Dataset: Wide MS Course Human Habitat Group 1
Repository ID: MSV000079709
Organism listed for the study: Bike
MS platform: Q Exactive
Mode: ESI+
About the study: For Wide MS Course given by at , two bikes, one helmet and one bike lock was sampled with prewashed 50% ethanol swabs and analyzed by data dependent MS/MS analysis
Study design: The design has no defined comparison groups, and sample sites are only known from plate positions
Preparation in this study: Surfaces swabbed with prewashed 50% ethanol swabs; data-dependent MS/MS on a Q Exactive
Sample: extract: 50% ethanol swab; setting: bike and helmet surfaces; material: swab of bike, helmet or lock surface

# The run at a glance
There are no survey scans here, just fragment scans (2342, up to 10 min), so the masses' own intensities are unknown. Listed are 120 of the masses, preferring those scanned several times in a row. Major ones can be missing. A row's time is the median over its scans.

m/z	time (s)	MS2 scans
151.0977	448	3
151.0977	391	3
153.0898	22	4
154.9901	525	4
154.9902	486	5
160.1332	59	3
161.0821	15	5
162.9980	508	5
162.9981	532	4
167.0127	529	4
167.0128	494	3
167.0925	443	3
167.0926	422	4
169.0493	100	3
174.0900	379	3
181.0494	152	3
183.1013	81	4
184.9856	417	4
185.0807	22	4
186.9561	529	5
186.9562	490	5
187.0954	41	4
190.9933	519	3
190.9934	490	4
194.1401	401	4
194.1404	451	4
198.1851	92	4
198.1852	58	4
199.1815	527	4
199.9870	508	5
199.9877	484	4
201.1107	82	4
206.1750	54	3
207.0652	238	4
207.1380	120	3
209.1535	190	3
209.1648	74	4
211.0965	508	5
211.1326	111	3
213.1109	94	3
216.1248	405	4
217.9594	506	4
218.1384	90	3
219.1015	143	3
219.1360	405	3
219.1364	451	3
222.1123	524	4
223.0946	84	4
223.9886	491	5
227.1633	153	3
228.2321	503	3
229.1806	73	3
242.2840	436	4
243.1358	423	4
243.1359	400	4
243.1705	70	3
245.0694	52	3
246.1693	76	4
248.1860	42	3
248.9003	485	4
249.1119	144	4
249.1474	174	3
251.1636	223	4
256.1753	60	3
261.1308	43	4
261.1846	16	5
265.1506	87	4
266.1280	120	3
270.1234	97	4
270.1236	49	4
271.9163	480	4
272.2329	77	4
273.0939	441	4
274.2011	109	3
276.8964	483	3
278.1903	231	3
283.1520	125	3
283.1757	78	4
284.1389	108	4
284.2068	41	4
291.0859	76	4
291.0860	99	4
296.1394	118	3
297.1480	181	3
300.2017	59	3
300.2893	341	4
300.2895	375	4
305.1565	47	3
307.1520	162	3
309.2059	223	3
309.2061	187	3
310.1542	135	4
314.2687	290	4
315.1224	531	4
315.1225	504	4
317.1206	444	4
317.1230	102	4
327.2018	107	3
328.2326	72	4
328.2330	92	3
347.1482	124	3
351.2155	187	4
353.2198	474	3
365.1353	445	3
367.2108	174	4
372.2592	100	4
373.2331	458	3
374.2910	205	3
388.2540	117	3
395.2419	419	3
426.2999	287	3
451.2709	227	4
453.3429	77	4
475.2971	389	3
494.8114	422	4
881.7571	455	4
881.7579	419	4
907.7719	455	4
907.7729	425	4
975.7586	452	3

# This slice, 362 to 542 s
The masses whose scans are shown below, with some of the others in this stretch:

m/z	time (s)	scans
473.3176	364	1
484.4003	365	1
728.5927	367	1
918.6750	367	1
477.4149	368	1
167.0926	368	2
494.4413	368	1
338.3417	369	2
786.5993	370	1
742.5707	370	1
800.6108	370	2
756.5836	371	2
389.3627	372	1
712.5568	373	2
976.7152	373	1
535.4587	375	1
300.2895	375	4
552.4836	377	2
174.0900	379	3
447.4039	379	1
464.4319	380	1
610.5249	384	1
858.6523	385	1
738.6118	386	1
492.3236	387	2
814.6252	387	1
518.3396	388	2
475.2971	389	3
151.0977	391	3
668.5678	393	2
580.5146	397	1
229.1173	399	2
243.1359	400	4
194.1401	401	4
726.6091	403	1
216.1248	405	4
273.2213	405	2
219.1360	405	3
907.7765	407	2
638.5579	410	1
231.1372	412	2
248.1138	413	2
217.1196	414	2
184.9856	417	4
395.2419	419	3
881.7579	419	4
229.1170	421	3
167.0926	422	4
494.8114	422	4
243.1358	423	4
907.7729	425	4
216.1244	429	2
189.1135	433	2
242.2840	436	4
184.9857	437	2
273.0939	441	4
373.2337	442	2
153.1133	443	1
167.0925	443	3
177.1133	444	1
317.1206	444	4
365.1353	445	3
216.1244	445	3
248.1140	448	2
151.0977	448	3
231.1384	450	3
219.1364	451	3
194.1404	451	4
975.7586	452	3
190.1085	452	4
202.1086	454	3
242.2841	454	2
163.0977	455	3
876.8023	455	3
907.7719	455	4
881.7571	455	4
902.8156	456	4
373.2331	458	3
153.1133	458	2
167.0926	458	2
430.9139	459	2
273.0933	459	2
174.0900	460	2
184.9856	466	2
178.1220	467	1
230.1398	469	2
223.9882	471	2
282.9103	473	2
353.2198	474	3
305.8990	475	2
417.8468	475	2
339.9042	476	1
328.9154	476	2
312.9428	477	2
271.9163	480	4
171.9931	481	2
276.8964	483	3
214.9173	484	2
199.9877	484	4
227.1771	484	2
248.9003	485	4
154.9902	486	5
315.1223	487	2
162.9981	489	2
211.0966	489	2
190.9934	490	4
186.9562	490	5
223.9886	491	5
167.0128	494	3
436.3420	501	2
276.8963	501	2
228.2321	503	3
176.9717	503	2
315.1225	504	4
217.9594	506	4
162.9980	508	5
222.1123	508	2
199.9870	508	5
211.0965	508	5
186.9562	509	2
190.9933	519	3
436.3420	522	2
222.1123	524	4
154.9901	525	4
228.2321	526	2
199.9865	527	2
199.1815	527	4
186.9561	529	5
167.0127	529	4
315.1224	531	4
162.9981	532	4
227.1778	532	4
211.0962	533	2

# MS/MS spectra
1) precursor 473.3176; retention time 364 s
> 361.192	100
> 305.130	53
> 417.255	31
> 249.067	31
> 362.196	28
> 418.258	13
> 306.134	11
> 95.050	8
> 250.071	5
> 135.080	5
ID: Ion C29H46O3P+, likely [M+H]+ of C29H45O3P; structure open. (p = 0.93).
Assigned peaks:
249.067 C13H14O3P+
305.130 C17H22O3P+
361.192 C21H30O3P+
417.255 C25H38O3P+ (C4H8 lost)
Structure candidates for C29H45O3P [M+H]+, most likely first:
CC(C)(C)c1ccc(OP(C)(=O)Oc2ccc(C(C)(C)C)cc2C(C)(C)C)c(C(C)(C)C)c1, p=0.25
bis(2,4-ditert-butylphenyl) methyl phosphite, COP(Oc1ccc(C(C)(C)C)cc1C(C)(C)C)Oc1ccc(C(C)(C)C)cc1C(C)(C)C, p=0.14
Cc1cc(C(C)(C)C)c(OP(O)Oc2ccc(C(C)(C)C)cc2C(C)(C)C)c(C(C)(C)C)c1, p=0.11
other, p=0.50

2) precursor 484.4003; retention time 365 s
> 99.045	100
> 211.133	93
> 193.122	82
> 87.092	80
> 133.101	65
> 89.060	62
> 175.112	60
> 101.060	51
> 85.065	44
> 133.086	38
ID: Ion formula C28H54NO5+; adduct and structure open. (p = 0.96).
Assigned peaks:
85.065 C5H9O+
99.045 C5H7O2+
101.060 C5H9O2+
133.101 C10H13+
175.112 C12H15O+
193.122 C12H17O2+
211.133 C12H19O3+

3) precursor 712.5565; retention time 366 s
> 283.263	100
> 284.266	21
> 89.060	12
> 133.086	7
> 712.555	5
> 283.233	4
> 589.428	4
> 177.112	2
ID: Ion C37H78NO11+, likely [M+NH4]+ of C37H74O11; structure open. (p = 0.99).
Assigned peaks:
283.263 C18H35O2+
712.555 C37H78NO11+ (precursor)
Structure candidates for C37H74O11 [M+NH4]+, most likely first:
CCCCCCCCCCCCCCCC(=O)OCCOCCOCCOCCOCCOCCOCCOCCOCCOC(C)C, p=0.49
other, p=0.51

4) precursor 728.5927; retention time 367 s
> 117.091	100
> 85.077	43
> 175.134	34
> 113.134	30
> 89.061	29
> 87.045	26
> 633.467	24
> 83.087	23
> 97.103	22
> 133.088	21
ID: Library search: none. No formula scored well. Fragments with one fitting formula: 117.091 C6H13O2+, 85.077 C4H9N2+.

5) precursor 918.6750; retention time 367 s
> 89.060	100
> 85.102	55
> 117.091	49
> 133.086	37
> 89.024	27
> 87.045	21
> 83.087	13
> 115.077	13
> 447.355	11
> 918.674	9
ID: Tentatively CCCCCCCCCCCCCCCCCC(=O)OCCOCCOCCOCCOCCOCCOCCOCCOCCOCCOCCOCCOCCOCCO or a related isomer (C46H92O16, [M+NH4]+). This scan alone may not settle the call. (p = 0.57).
Assigned peaks:
85.102 C6H13+
87.045 C4H7O2+
89.024 C3H5O3+
89.060 C4H9O2+
117.091 C6H13O2+
133.086 C6H13O3+
918.674 C46H96NO16+ (precursor)

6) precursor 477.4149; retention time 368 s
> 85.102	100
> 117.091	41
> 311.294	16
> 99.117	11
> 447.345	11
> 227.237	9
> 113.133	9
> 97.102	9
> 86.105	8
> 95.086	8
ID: Tentative composition C27H57O6+. (p = 0.57).
Assigned peaks:
85.102 C6H13+
95.086 C7H11+
97.102 C7H13+
99.117 C7H15+
113.133 C8H17+
117.091 C6H13O2+
227.237 C15H31O+
Structure candidates for C27H56O6 [M+H]+, most likely first:
CCCCCCCCCCCCOC(C)COC(C)COC(C)COC(C)COC(C)CO, p=0.15
CCCCCCCCCCCCCCOCC(C)OCC(C)OCC(C)OCCOCCO, p=0.03
other, p=0.82

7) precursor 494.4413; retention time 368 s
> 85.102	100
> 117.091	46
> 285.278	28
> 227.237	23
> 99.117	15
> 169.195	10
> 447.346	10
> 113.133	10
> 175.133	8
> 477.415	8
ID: Ion C27H60NO6+, likely [M+NH4]+ of C27H56O6; structure open. (p = 0.97). Likely class: Organooxygen compounds.
Assigned peaks:
85.102 C6H13+
99.117 C7H15+
113.133 C8H17+
117.091 C6H13O2+
169.195 C12H25+
175.133 C9H19O3+
227.237 C15H31O+
477.415 C27H57O6+ (NH3 lost)
Structure candidates for C27H56O6 [M+NH4]+, most likely first:
CCCCCCCCCCCCOCC(C)OCC(C)OCC(C)OCC(C)OCC(C)O (in silico), p=0.20
CCCCCCCCCCCCOC(C)COC(C)COC(C)COC(C)COC(C)CO, p=0.07
other, p=0.73

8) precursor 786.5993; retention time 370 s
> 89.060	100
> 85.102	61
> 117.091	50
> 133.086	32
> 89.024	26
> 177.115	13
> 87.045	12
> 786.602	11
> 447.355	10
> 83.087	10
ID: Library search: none. No formula scored well. Fragments with one fitting formula: 133.086 C6H13O3+, 117.091 C6H13O2+, 89.060 C4H9O2+, 89.024 C3H5O3+, 85.102 C6H13+. Often a marker: 133.086 (polyethylene glycol unit), 89.060 (polyethylene glycol unit); isomers are possible.

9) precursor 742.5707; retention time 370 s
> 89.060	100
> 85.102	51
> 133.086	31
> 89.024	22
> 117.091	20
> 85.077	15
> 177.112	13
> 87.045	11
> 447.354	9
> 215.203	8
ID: Tentative composition C38H80NO12+. (p = 0.59).
Assigned peaks:
85.102 C6H13+
87.045 C4H7O2+
89.024 C3H5O3+
89.060 C4H9O2+
117.091 C6H13O2+
133.086 C6H13O3+
177.112 C8H17O4+

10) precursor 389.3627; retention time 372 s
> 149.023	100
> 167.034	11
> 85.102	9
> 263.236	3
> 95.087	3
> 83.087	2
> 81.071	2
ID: Ion C23H49O4+, likely [M+H]+ of C23H48O4; structure open.

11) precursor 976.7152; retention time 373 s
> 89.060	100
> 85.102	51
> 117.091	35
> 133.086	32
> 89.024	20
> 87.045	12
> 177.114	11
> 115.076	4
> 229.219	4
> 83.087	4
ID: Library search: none. No formula scored well. Fragments with one fitting formula: 133.086 C6H13O3+, 117.091 C6H13O2+, 89.060 C4H9O2+, 89.024 C3H5O3+, 85.102 C6H13+. Often a marker: 133.086 (polyethylene glycol unit), 89.060 (polyethylene glycol unit); isomers are possible.

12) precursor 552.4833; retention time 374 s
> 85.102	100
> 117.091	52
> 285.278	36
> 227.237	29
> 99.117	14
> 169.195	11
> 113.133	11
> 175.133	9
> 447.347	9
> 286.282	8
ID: Ion C30H66NO7+, likely [M+NH4]+ of C30H62O7; structure open. (p = 0.96).
Assigned peaks:
85.102 C6H13+
99.117 C7H15+
113.133 C8H17+
117.091 C6H13O2+
169.195 C12H25+
175.133 C9H19O3+
227.237 C15H31O+
285.278 C18H37O2+
Structure candidates for C30H62O7 [M+NH4]+, most likely first:
CCCCCCCCCCCCOCC(C)OCC(C)OCC(C)OCC(C)OCC(C)OCC(C)O, p=0.43
other, p=0.57

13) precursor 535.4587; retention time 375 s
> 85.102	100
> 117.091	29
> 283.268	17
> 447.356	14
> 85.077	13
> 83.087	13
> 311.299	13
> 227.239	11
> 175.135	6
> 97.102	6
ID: Comes out with scan 12, and the two masses fit one molecule, C30H62O7, as [M+NH4]+ there and [M+H]+ here. That would make the ion C30H63O7+.
Assigned peaks:
85.102 C6H13+
117.091 C6H13O2+

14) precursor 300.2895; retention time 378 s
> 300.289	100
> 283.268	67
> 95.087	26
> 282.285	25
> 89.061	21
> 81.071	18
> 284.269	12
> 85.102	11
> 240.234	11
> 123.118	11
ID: Tentative composition C18H38NO2+. Possibly formed in the source.

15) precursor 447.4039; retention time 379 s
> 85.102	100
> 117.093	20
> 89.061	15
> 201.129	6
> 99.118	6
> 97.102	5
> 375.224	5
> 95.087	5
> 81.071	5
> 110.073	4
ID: Ion C26H55O5+, likely [M+H]+ of C26H54O5; structure open. This scan alone may not settle the call. (p = 0.89).
Assigned peaks:
85.102 C6H13+
99.118 C7H15+
Structure candidates for C26H54O5 [M+H]+, most likely first:
2-[2-[2-(2-octadecoxyethoxy)ethoxy]ethoxy]ethanol, CCCCCCCCCCCCCCCCCCOCCOCCOCCOCCO, p=0.47
other, p=0.53

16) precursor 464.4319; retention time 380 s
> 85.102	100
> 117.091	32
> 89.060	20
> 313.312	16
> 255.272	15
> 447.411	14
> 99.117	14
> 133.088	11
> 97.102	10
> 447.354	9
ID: Elutes with scan 15, and together they fit one molecule, C26H54O5, as [M+H]+ there and [M+NH4]+ here. Tentatively 2-[2-[2-(2-octadecoxyethoxy)ethoxy]ethoxy]ethanol, CCCCCCCCCCCCCCCCCCOCCOCCOCCOCCO or a related isomer (C26H54O5, [M+NH4]+). This scan alone may not settle the call. (p = 0.57).
Assigned peaks:
85.102 C6H13+
99.117 C7H15+
117.091 C6H13O2+

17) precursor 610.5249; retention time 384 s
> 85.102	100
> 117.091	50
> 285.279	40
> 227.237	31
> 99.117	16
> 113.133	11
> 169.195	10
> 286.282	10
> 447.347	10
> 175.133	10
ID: Ion C33H72NO8+, likely [M+NH4]+ of C33H68O8; structure open. (p = 0.93).
Assigned peaks:
85.102 C6H13+
99.117 C7H15+
113.133 C8H17+
117.091 C6H13O2+
169.195 C12H25+
175.133 C9H19O3+
227.237 C15H31O+
285.279 C18H37O2+
Structure candidates for C33H68O8 [M+NH4]+, most likely first:
CCCCCCCCCCCCOCC(C)OCC(C)OCC(C)OCC(C)OCC(C)OCC(C)OCC(C)O (in silico), p=0.20
other, p=0.80

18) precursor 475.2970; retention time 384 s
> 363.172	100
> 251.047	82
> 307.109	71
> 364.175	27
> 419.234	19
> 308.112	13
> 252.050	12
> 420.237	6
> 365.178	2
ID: Ion C28H44O4P+, likely [M+H]+ of C28H43O4P; structure open. (p = 0.90).
Assigned peaks:
251.047 C12H12O4P+
307.109 C16H20O4P+
363.172 C20H28O4P+
419.234 C24H36O4P+ (C4H8 lost)

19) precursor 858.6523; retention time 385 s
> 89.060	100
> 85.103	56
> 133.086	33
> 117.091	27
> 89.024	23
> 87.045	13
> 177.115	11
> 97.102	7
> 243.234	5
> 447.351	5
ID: Ion C44H92NO14+, likely [M+NH4]+ of C44H88O14; structure open. (p = 0.82).
Assigned peaks:
89.024 C3H5O3+
89.060 C4H9O2+
97.102 C7H13+
117.091 C6H13O2+
133.086 C6H13O3+
177.115 C11H15NO+•
Structure candidates for C44H88O14 [M+NH4]+, most likely first:
CCCCCCCCC=CCCCCCCCCOCCOCCOCCOCCOCCOCCOCCOCCOCCOCCOCCOCCOCCO (in silico), p=0.14
other, p=0.86

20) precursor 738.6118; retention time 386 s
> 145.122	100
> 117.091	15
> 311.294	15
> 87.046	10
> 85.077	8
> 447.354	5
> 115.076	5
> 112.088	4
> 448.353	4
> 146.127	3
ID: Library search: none. No formula scored well. Fragments with one fitting formula: 145.122 C8H17O2+, 117.091 C6H13O2+.

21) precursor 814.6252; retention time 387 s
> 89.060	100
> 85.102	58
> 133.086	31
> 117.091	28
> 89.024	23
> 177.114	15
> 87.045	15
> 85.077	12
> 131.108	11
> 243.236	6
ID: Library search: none. No formula scored well. Fragments with one fitting formula: 133.086 C6H13O3+, 117.091 C6H13O2+, 89.060 C4H9O2+, 89.024 C3H5O3+, 85.102 C6H13+. Often a marker: 133.086 (polyethylene glycol unit), 89.060 (polyethylene glycol unit); isomers are possible.

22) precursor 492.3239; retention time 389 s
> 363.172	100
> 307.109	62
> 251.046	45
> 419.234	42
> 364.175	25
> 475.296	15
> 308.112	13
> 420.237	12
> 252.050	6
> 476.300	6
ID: Elutes with scan 18, and together they fit one molecule, C28H43O4P, as [M+H]+ there and [M+NH4]+ here. [M+NH4]+ of C28H43O4P; best candidate, uncertain: bis(2,4-ditert-butylphenyl) hydrogen phosphate, CC(C)(C)c1ccc(OP(=O)(O)Oc2ccc(C(C)(C)C)cc2C(C)(C)C)c(C(C)(C)C)c1. (p = 0.64).
Assigned peaks:
251.046 C12H12O4P+
307.109 C16H20O4P+
363.172 C20H28O4P+
419.234 C24H36O4P+ (C4H11N lost)
475.296 C28H44O4P+ (NH3 lost)
Structure candidates for C28H43O4P [M+NH4]+, most likely first:
bis(2,4-ditert-butylphenyl) hydrogen phosphate, CC(C)(C)c1ccc(OP(=O)(O)Oc2ccc(C(C)(C)C)cc2C(C)(C)C)c(C(C)(C)C)c1, p=0.64
bis(2,6-ditert-butylphenyl) hydrogen phosphate, CC(C)(C)c1cccc(C(C)(C)C)c1OP(=O)(O)Oc1c(C(C)(C)C)cccc1C(C)(C)C, p=0.04
bis(3,5-ditert-butylphenyl) hydrogen phosphate, CC(C)(C)c1cc(OP(=O)(O)Oc2cc(C(C)(C)C)cc(C(C)(C)C)c2)cc(C(C)(C)C)c1, p=0.03
other, p=0.29

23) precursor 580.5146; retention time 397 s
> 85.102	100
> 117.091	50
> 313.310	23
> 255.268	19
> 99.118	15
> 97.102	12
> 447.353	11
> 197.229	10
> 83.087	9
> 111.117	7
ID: Ion C32H70NO7+, likely [M+NH4]+ of C32H66O7; structure open. (p = 0.92). Likely class: Organooxygen compounds.
Assigned peaks:
83.087 C6H11+
85.102 C6H13+
111.117 C8H15+
117.091 C6H13O2+
255.268 C17H35O+
313.310 C20H41O2+
Structure candidates for C32H66O7 [M+NH4]+, most likely first:
CCCCCCCCCCCCCCOCC(C)OCC(C)OCC(C)OCC(C)OCC(C)OCC(C)O (in silico), p=0.19
other, p=0.81

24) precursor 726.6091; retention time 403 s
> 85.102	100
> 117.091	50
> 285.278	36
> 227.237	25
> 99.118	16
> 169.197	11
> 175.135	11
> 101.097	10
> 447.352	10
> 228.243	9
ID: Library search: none. No formula scored well. Fragments with one fitting formula: 117.091 C6H13O2+, 85.102 C6H13+.

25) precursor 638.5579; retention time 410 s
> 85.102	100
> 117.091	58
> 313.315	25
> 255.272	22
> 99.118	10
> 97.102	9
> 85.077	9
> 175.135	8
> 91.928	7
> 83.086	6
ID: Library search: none. No formula scored well. Fragments with one fitting formula: 117.091 C6H13O2+, 85.102 C6H13+.

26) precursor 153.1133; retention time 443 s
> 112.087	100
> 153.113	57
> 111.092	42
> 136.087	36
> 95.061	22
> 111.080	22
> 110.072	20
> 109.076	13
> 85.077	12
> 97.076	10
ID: Ion formula C7H13N4+; adduct and structure open. (p = 1.00).
Assigned peaks:
85.077 C4H9N2+ (C3H4N2 lost)
95.061 C5H7N2+ (C2H6N2 lost)
97.076 C5H9N2+ (C2H4N2 lost)
109.076 C6H9N2+ (CH4N2 lost)
110.072 C5H8N3+ (C2H5N lost)
111.092 C6H11N2+ (CH2N2 lost)
112.087 C5H10N3+ (C2H3N lost)
136.087 C7H10N3+ (NH3 lost)
153.113 C7H13N4+ (precursor)

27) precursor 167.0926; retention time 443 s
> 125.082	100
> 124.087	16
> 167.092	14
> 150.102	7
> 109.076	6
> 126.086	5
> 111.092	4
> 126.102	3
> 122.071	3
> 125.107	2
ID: Ion C7H11N4O+, likely [M+H]+ of C7H10N4O; structure open. (p = 0.95).
Assigned peaks:
109.076 C6H9N2+ (CH2N2O lost)
124.087 C6H10N3+ (HNCO lost)
125.082 C5H9N4+ (C2H2O lost)
167.092 C7H11N4O+ (precursor)
Structure candidates for C7H10N4O [M+H]+, most likely first:
CC(=O)Nc1nc(C)nc(C)n1 (in silico), p=0.06
CC(=O)Nc1nnc(C)c(C)n1 (in silico), p=0.05
N-[6-(methylamino)pyrimidin-4-yl]acetamide, CNc1cc(NC(C)=O)ncn1, p=0.04
other, p=0.85

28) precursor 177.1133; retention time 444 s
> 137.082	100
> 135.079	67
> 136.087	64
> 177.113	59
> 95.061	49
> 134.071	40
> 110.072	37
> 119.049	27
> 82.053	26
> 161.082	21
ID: Ion formula C9H13N4+; adduct and structure open. (p = 0.99).
Assigned peaks:
95.061 C5H7N2+ (C4H6N2 lost)
110.072 C5H8N3+ (C4H5N lost)
134.071 C7H8N3+ (C2H5N lost)
135.079 C7H9N3+•
136.087 C7H10N3+ (C2H3N lost)
137.082 C6H9N4+ (C3H4 lost)
161.082 C8H9N4+ (CH4 lost)
177.113 C9H13N4+ (precursor)

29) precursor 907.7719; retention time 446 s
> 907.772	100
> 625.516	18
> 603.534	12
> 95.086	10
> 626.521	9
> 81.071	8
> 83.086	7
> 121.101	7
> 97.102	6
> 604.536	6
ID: C57H104O6, [M+Na]+: TG 54:3 or an isomer (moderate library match).
Assigned peaks:
81.071 C6H9+
83.086 C6H11+
95.086 C7H11+
97.102 C7H13+
625.516 C39H70NaO4+
907.772 C57H104NaO6+ (precursor)

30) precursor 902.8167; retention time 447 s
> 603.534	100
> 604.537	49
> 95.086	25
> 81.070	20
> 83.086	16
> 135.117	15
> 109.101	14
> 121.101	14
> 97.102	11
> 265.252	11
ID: Lipid: TG 54:3 (C57H104O6, [M+NH4]+). Only the total of carbons and double bonds is known.
Assigned peaks:
81.070 C6H9+
83.086 C6H11+
95.086 C7H11+
97.102 C7H13+
109.101 C8H13+
135.117 C10H15+
265.252 C18H33O+
603.534 C39H71O4+

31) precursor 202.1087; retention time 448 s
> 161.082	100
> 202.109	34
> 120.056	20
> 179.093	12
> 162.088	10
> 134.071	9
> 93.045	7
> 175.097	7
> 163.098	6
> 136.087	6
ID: Ion formula C10H12N5+; adduct and structure open. (p = 0.99).
Assigned peaks:
93.045 C5H5N2+
120.056 C6H6N3+ (C4H6N2 lost)
134.071 C7H8N3+ (C3H4N2 lost)
136.087 C7H10N3+ (C3H2N2 lost)
161.082 C8H9N4+ (C2H3N lost)
163.098 C8H11N4+ (C2HN lost)
175.097 C9H11N4+ (HCN lost)
202.109 C10H12N5+ (precursor)

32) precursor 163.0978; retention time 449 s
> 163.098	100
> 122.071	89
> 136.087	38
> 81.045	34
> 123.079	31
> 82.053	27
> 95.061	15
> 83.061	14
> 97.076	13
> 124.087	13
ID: Ion formula C8H11N4+; adduct and structure open. (p = 1.00).
Assigned peaks:
81.045 C4H5N2+ (C4H6N2 lost)
83.061 C4H7N2+ (C4H4N2 lost)
95.061 C5H7N2+ (C3H4N2 lost)
97.076 C5H9N2+ (C3H2N2 lost)
122.071 C6H8N3+ (C2H3N lost)
123.079 C6H9N3+•
124.087 C6H10N3+ (C2HN lost)
136.087 C7H10N3+ (HCN lost)
163.098 C8H11N4+ (precursor)

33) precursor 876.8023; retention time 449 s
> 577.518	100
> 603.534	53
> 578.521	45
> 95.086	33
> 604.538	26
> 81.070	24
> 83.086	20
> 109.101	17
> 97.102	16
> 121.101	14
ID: Lipid: TG 52:2 (C55H102O6, [M+NH4]+).
Assigned peaks:
81.070 C6H9+
83.086 C6H11+
95.086 C7H11+
97.102 C7H13+
109.101 C8H13+
577.518 C37H69O4+
603.534 C39H71O4+

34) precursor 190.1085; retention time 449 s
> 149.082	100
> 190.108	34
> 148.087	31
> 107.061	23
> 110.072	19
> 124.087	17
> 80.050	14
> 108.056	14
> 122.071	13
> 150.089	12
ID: Ion formula C9H12N5+; adduct and structure open. (p = 0.97).
Assigned peaks:
80.050 C5H6N+
107.061 C6H7N2+ (C3H5N3 lost)
108.056 C5H6N3+ (C4H6N2 lost)
110.072 C5H8N3+ (C4H4N2 lost)
122.071 C6H8N3+ (C3H4N2 lost)
124.087 C6H10N3+ (C3H2N2 lost)
148.087 C8H10N3+ (CH2N2 lost)
149.082 C7H9N4+ (C2H3N lost)
190.108 C9H12N5+ (precursor)

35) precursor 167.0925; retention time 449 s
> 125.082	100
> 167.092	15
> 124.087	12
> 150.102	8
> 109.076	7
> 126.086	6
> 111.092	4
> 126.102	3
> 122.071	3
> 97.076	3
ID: Ion C7H11N4O+, likely [M+H]+ of C7H10N4O; structure open. (p = 0.95).
Assigned peaks:
109.076 C6H9N2+ (CH2N2O lost)
124.087 C6H10N3+ (HNCO lost)
125.082 C5H9N4+ (C2H2O lost)
167.092 C7H11N4O+ (precursor)
Structure candidates for C7H10N4O [M+H]+, most likely first:
CC(=O)Nc1nc(C)nc(C)n1 (in silico), p=0.06
CC(=O)Nc1nnc(C)c(C)n1 (in silico), p=0.05
N-[6-(methylamino)pyrimidin-4-yl]acetamide, CNc1cc(NC(C)=O)ncn1, p=0.04
other, p=0.85

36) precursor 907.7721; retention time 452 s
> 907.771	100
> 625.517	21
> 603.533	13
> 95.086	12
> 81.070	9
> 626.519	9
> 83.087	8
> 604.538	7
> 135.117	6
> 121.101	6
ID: [M+Na]+ of C57H104O6. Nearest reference: TG 54:3; the fit is partial.
Assigned peaks:
81.070 C6H9+
95.086 C7H11+
135.117 C10H15+
625.517 C39H70NaO4+
907.771 C57H104NaO6+ (precursor)

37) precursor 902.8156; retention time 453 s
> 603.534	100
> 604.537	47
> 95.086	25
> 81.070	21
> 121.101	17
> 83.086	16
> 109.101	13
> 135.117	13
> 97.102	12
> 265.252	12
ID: [M+NH4]+ of TG 54:3, C57H104O6 (rule-based lipid annotation).
Assigned peaks:
81.070 C6H9+
83.086 C6H11+
95.086 C7H11+
97.102 C7H13+
109.101 C8H13+
135.117 C10H15+
265.252 C18H33O+
603.534 C39H71O4+

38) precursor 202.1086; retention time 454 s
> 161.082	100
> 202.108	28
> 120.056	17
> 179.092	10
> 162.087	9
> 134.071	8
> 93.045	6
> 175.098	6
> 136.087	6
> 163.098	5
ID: Ion formula C10H12N5+; adduct and structure open. (p = 0.99).
Assigned peaks:
93.045 C5H5N2+
120.056 C6H6N3+ (C4H6N2 lost)
134.071 C7H8N3+ (C3H4N2 lost)
136.087 C7H10N3+ (C3H2N2 lost)
161.082 C8H9N4+ (C2H3N lost)
163.098 C8H11N4+ (C2HN lost)
175.098 C9H11N4+ (HCN lost)
202.108 C10H12N5+ (precursor)

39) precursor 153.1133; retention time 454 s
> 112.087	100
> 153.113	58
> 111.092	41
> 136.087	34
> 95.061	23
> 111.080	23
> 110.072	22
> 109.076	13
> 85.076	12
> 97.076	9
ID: Ion formula C7H13N4+; adduct and structure open. (p = 1.00).
Assigned peaks:
85.076 C4H9N2+ (C3H4N2 lost)
95.061 C5H7N2+ (C2H6N2 lost)
97.076 C5H9N2+ (C2H4N2 lost)
109.076 C6H9N2+ (CH4N2 lost)
110.072 C5H8N3+ (C2H5N lost)
111.092 C6H11N2+ (CH2N2 lost)
112.087 C5H10N3+ (C2H3N lost)
136.087 C7H10N3+ (NH3 lost)
153.113 C7H13N4+ (precursor)

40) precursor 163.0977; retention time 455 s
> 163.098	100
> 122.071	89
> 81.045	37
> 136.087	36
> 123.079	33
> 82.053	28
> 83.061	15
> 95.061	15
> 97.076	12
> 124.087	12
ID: Ion formula C8H11N4+; adduct and structure open. (p = 1.00).
Assigned peaks:
81.045 C4H5N2+ (C4H6N2 lost)
83.061 C4H7N2+ (C4H4N2 lost)
95.061 C5H7N2+ (C3H4N2 lost)
97.076 C5H9N2+ (C3H2N2 lost)
122.071 C6H8N3+ (C2H3N lost)
123.079 C6H9N3+•
124.087 C6H10N3+ (C2HN lost)
136.087 C7H10N3+ (HCN lost)
163.098 C8H11N4+ (precursor)

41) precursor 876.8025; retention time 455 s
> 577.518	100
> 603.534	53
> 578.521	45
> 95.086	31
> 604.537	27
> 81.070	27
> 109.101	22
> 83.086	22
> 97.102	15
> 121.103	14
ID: triacylglycerol; TG 52:2; C55H102O6; [M+NH4]+.
Assigned peaks:
81.070 C6H9+
83.086 C6H11+
95.086 C7H11+
97.102 C7H13+
109.101 C8H13+
577.518 C37H69O4+
603.534 C39H71O4+

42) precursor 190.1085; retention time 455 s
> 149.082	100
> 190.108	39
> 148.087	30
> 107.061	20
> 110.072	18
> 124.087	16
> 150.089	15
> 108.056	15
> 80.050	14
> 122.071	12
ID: Ion formula C9H12N5+; adduct and structure open. (p = 0.97).
Assigned peaks:
80.050 C5H6N+
107.061 C6H7N2+ (C3H5N3 lost)
108.056 C5H6N3+ (C4H6N2 lost)
110.072 C5H8N3+ (C4H4N2 lost)
122.071 C6H8N3+ (C3H4N2 lost)
124.087 C6H10N3+ (C3H2N2 lost)
148.087 C8H10N3+ (CH2N2 lost)
149.082 C7H9N4+ (C2H3N lost)
150.089 C7H10N4+•
190.108 C9H12N5+ (precursor)

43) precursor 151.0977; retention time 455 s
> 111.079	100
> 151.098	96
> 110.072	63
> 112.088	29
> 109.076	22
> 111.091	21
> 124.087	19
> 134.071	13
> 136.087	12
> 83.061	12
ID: Ion formula C7H11N4+; adduct and structure open. (p = 0.99).
Assigned peaks:
83.061 C4H7N2+ (C3H4N2 lost)
109.076 C6H9N2+ (CH2N2 lost)
110.072 C5H8N3+ (C2H3N lost)
111.091 C6H11N2+ (CN2 lost)
112.088 C5H10N3+ (C2HN lost)
124.087 C6H10N3+ (HCN lost)
134.071 C7H8N3+ (NH3 lost)
151.098 C7H11N4+ (precursor)

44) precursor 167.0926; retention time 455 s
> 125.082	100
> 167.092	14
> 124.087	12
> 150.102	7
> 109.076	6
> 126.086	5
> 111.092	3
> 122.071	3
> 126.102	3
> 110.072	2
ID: Ion C7H11N4O+, likely [M+H]+ of C7H10N4O; structure open. (p = 0.95).
Assigned peaks:
109.076 C6H9N2+ (CH2N2O lost)
124.087 C6H10N3+ (HNCO lost)
125.082 C5H9N4+ (C2H2O lost)
167.092 C7H11N4O+ (precursor)
Structure candidates for C7H10N4O [M+H]+, most likely first:
CC(=O)Nc1nc(C)nc(C)n1 (in silico), p=0.06
CC(=O)Nc1nnc(C)c(C)n1 (in silico), p=0.05
N-[6-(methylamino)pyrimidin-4-yl]acetamide, CNc1cc(NC(C)=O)ncn1, p=0.04
other, p=0.85

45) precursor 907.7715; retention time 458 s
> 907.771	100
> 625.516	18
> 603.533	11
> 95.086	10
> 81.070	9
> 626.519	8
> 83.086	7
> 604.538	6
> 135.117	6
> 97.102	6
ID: Tentative: TG 54:3 (C57H104O6, [M+Na]+). Sum composition; the individual chains are not resolved.
Assigned peaks:
81.070 C6H9+
83.086 C6H11+
95.086 C7H11+
97.102 C7H13+
135.117 C10H15+
625.516 C39H70NaO4+
907.771 C57H104NaO6+ (precursor)

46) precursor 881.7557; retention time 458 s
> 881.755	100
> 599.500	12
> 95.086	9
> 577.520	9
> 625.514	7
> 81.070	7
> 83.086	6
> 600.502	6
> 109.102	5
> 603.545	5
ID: Tentative composition C55H102NaO6+.
Assigned peaks:
81.070 C6H9+
83.086 C6H11+
95.086 C7H11+
109.102 C8H13+
577.520 C37H69O4+
599.500 C37H68NaO4+
881.755 C55H102NaO6+ (precursor)

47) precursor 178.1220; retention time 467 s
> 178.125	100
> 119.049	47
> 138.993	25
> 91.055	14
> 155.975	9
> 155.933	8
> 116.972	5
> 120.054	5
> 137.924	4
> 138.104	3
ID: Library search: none. No formula scored well. Mass differences fit C3H9N to 119.049. Fragments with one fitting formula: 91.055 C7H7+. Often a marker: 91.055 (benzyl or tropylium); isomers are possible.

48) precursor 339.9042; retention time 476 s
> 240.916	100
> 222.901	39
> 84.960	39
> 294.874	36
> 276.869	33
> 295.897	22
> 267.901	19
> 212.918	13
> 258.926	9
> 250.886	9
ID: Likely inorganic or metal-containing ion. (p = 0.80)

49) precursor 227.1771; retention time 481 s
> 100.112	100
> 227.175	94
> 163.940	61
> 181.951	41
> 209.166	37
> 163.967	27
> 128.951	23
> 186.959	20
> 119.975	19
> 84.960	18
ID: Tentative composition C12H23N2O2+. Some main peaks are unassigned, so the spectrum may be mixed.

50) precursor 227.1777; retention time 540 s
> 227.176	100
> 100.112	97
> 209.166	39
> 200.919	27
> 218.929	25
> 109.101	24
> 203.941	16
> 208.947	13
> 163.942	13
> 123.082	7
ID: Tentative composition C12H23N2O2+.

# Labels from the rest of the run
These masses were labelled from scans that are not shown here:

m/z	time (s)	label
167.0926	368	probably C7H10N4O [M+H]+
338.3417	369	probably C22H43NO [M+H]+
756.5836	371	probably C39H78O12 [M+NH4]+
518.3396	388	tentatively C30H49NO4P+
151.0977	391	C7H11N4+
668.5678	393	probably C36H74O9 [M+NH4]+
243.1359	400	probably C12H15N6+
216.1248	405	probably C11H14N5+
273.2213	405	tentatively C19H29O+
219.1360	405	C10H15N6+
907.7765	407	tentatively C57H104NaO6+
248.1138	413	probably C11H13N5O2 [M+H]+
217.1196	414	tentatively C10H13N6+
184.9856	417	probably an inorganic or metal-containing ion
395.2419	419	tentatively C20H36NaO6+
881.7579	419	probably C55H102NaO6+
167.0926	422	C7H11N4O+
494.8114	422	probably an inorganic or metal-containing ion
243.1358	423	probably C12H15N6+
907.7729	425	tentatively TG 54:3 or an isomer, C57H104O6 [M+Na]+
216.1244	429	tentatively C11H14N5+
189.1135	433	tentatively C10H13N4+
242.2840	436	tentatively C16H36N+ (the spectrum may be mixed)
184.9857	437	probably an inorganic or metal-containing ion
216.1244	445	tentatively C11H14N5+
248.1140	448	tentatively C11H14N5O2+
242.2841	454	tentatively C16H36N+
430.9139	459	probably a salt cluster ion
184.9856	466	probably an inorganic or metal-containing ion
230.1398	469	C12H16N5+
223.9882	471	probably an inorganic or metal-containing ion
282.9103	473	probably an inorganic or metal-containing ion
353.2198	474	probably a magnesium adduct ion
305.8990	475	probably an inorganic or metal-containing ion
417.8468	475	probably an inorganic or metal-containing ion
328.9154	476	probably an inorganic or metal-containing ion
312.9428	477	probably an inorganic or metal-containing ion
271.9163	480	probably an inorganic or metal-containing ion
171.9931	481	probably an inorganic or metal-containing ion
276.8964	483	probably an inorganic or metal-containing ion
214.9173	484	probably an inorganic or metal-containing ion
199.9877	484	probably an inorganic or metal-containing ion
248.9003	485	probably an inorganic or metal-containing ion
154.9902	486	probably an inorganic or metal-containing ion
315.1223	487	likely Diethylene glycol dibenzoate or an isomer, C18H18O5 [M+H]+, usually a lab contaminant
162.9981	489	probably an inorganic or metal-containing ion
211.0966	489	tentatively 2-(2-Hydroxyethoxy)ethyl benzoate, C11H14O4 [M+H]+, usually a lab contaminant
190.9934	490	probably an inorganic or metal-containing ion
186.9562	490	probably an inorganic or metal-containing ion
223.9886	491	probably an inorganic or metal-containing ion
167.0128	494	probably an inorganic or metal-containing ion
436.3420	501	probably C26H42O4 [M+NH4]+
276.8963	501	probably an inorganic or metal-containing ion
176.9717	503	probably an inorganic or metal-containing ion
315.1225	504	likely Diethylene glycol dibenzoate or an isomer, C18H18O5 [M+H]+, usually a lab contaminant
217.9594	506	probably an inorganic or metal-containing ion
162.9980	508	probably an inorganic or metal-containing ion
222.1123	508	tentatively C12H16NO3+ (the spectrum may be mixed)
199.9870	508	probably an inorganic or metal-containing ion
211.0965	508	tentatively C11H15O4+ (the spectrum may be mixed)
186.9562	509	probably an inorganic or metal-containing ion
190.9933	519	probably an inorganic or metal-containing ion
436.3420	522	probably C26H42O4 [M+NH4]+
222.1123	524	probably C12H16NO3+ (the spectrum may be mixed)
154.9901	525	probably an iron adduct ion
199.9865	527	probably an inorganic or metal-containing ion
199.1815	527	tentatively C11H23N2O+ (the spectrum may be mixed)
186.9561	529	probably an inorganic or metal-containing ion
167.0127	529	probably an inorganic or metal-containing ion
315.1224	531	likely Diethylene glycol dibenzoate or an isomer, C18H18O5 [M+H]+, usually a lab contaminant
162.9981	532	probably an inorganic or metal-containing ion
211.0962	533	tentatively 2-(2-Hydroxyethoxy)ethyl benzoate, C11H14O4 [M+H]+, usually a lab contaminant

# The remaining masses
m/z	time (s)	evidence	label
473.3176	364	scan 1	probably C29H45O3P [M+H]+
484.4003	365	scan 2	C28H54NO5+
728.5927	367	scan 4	unlabelled
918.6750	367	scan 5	tentatively CCCCCCCCCCCCCCCCCC(=O)OCCOCCOCCOCCOCCOCCOCCOCCOCCOCCOCCOCCOCCOCCO or an isomer, C46H92O16 [M+NH4]+, usually a lab contaminant
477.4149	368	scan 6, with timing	probably [M+H]+ of the molecule that gives 494.4413 (C27H56O6)
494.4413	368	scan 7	probably C27H56O6 [M+NH4]+
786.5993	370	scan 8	unlabelled
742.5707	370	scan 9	tentatively C38H80NO12+
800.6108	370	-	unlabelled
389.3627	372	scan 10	probably C23H48O4 [M+H]+
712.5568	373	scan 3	probably C37H74O11 [M+NH4]+
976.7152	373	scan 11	unlabelled
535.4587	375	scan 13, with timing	probably [M+H]+ of the molecule that gives 552.4836 (C30H62O7)
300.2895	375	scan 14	tentatively C18H38NO2+
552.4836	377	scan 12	probably C30H62O7 [M+NH4]+
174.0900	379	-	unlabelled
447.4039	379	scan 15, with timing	probably [M+H]+ of the molecule that gives 464.4319 (C26H54O5), usually a lab contaminant
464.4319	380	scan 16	tentatively 2-[2-[2-(2-octadecoxyethoxy)ethoxy]ethoxy]ethanol or an isomer, C26H54O5 [M+NH4]+, usually a lab contaminant
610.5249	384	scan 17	probably C33H68O8 [M+NH4]+
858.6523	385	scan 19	probably C44H88O14 [M+NH4]+
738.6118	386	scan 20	unlabelled
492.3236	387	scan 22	tentatively bis(2,4-ditert-butylphenyl) hydrogen phosphate, C28H43O4P [M+NH4]+, usually a lab contaminant
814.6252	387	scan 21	unlabelled
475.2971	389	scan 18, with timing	probably [M+H]+ of the molecule that gives 492.3236 (C28H43O4P), usually a lab contaminant
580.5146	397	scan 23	probably C32H66O7 [M+NH4]+
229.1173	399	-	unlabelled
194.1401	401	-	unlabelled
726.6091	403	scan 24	unlabelled
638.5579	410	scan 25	unlabelled
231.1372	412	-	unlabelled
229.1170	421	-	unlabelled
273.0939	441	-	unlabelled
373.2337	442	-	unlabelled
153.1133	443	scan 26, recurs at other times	C7H13N4+ (perhaps background, or a peak's tail)
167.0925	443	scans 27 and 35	probably C7H10N4O [M+H]+
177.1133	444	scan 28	C9H13N4+
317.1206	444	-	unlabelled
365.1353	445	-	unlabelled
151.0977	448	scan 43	C7H11N4+
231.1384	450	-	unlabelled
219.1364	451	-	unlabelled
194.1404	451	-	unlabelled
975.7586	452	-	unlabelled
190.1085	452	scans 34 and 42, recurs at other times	C9H12N5+ (perhaps background, or a peak's tail)
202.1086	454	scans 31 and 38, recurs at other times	C10H12N5+ (perhaps background, or a peak's tail)
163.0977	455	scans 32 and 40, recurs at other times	C8H11N4+ (perhaps background, or a peak's tail)
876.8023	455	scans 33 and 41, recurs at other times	TG 52:2, C55H102O6 [M+NH4]+ (perhaps background, or a peak's tail)
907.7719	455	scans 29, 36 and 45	tentatively TG 54:3 or an isomer, C57H104O6 [M+Na]+
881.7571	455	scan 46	tentatively C55H102NaO6+
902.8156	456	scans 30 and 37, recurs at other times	TG 54:3, C57H104O6 [M+NH4]+ (perhaps background, or a peak's tail)
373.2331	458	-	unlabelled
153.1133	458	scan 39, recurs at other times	C7H13N4+ (perhaps background, or a peak's tail)
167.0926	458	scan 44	probably C7H10N4O [M+H]+
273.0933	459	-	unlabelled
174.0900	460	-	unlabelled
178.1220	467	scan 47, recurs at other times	unlabelled (perhaps background, or a peak's tail)
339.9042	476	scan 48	probably an inorganic or metal-containing ion
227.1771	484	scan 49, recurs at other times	tentatively C12H23N2O2+ (the spectrum may be mixed) (perhaps background, or a peak's tail)
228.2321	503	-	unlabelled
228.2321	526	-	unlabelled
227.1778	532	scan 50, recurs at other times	tentatively C12H23N2O2+ (perhaps background, or a peak's tail)

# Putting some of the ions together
- At 368 s, 2 masses probably come from one molecule, C27H56O6: 494.4413 [M+NH4]+ and 477.4149 [M+H]+.
- At 377 s, 2 masses probably come from one molecule, C30H62O7: 552.4836 [M+NH4]+ and 535.4587 [M+H]+.
- At 380 s, 2 masses probably come from one molecule, tentatively 2-[2-[2-(2-octadecoxyethoxy)ethoxy]ethoxy]ethanol or an isomer (C26H54O5), usually a lab contaminant: 464.4319 [M+NH4]+ and 447.4039 [M+H]+.
- At 387 s, 2 masses probably come from one molecule, tentatively bis(2,4-ditert-butylphenyl) hydrogen phosphate (C28H43O4P), usually a lab contaminant: 492.3236 [M+NH4]+ and 475.2971 [M+H]+.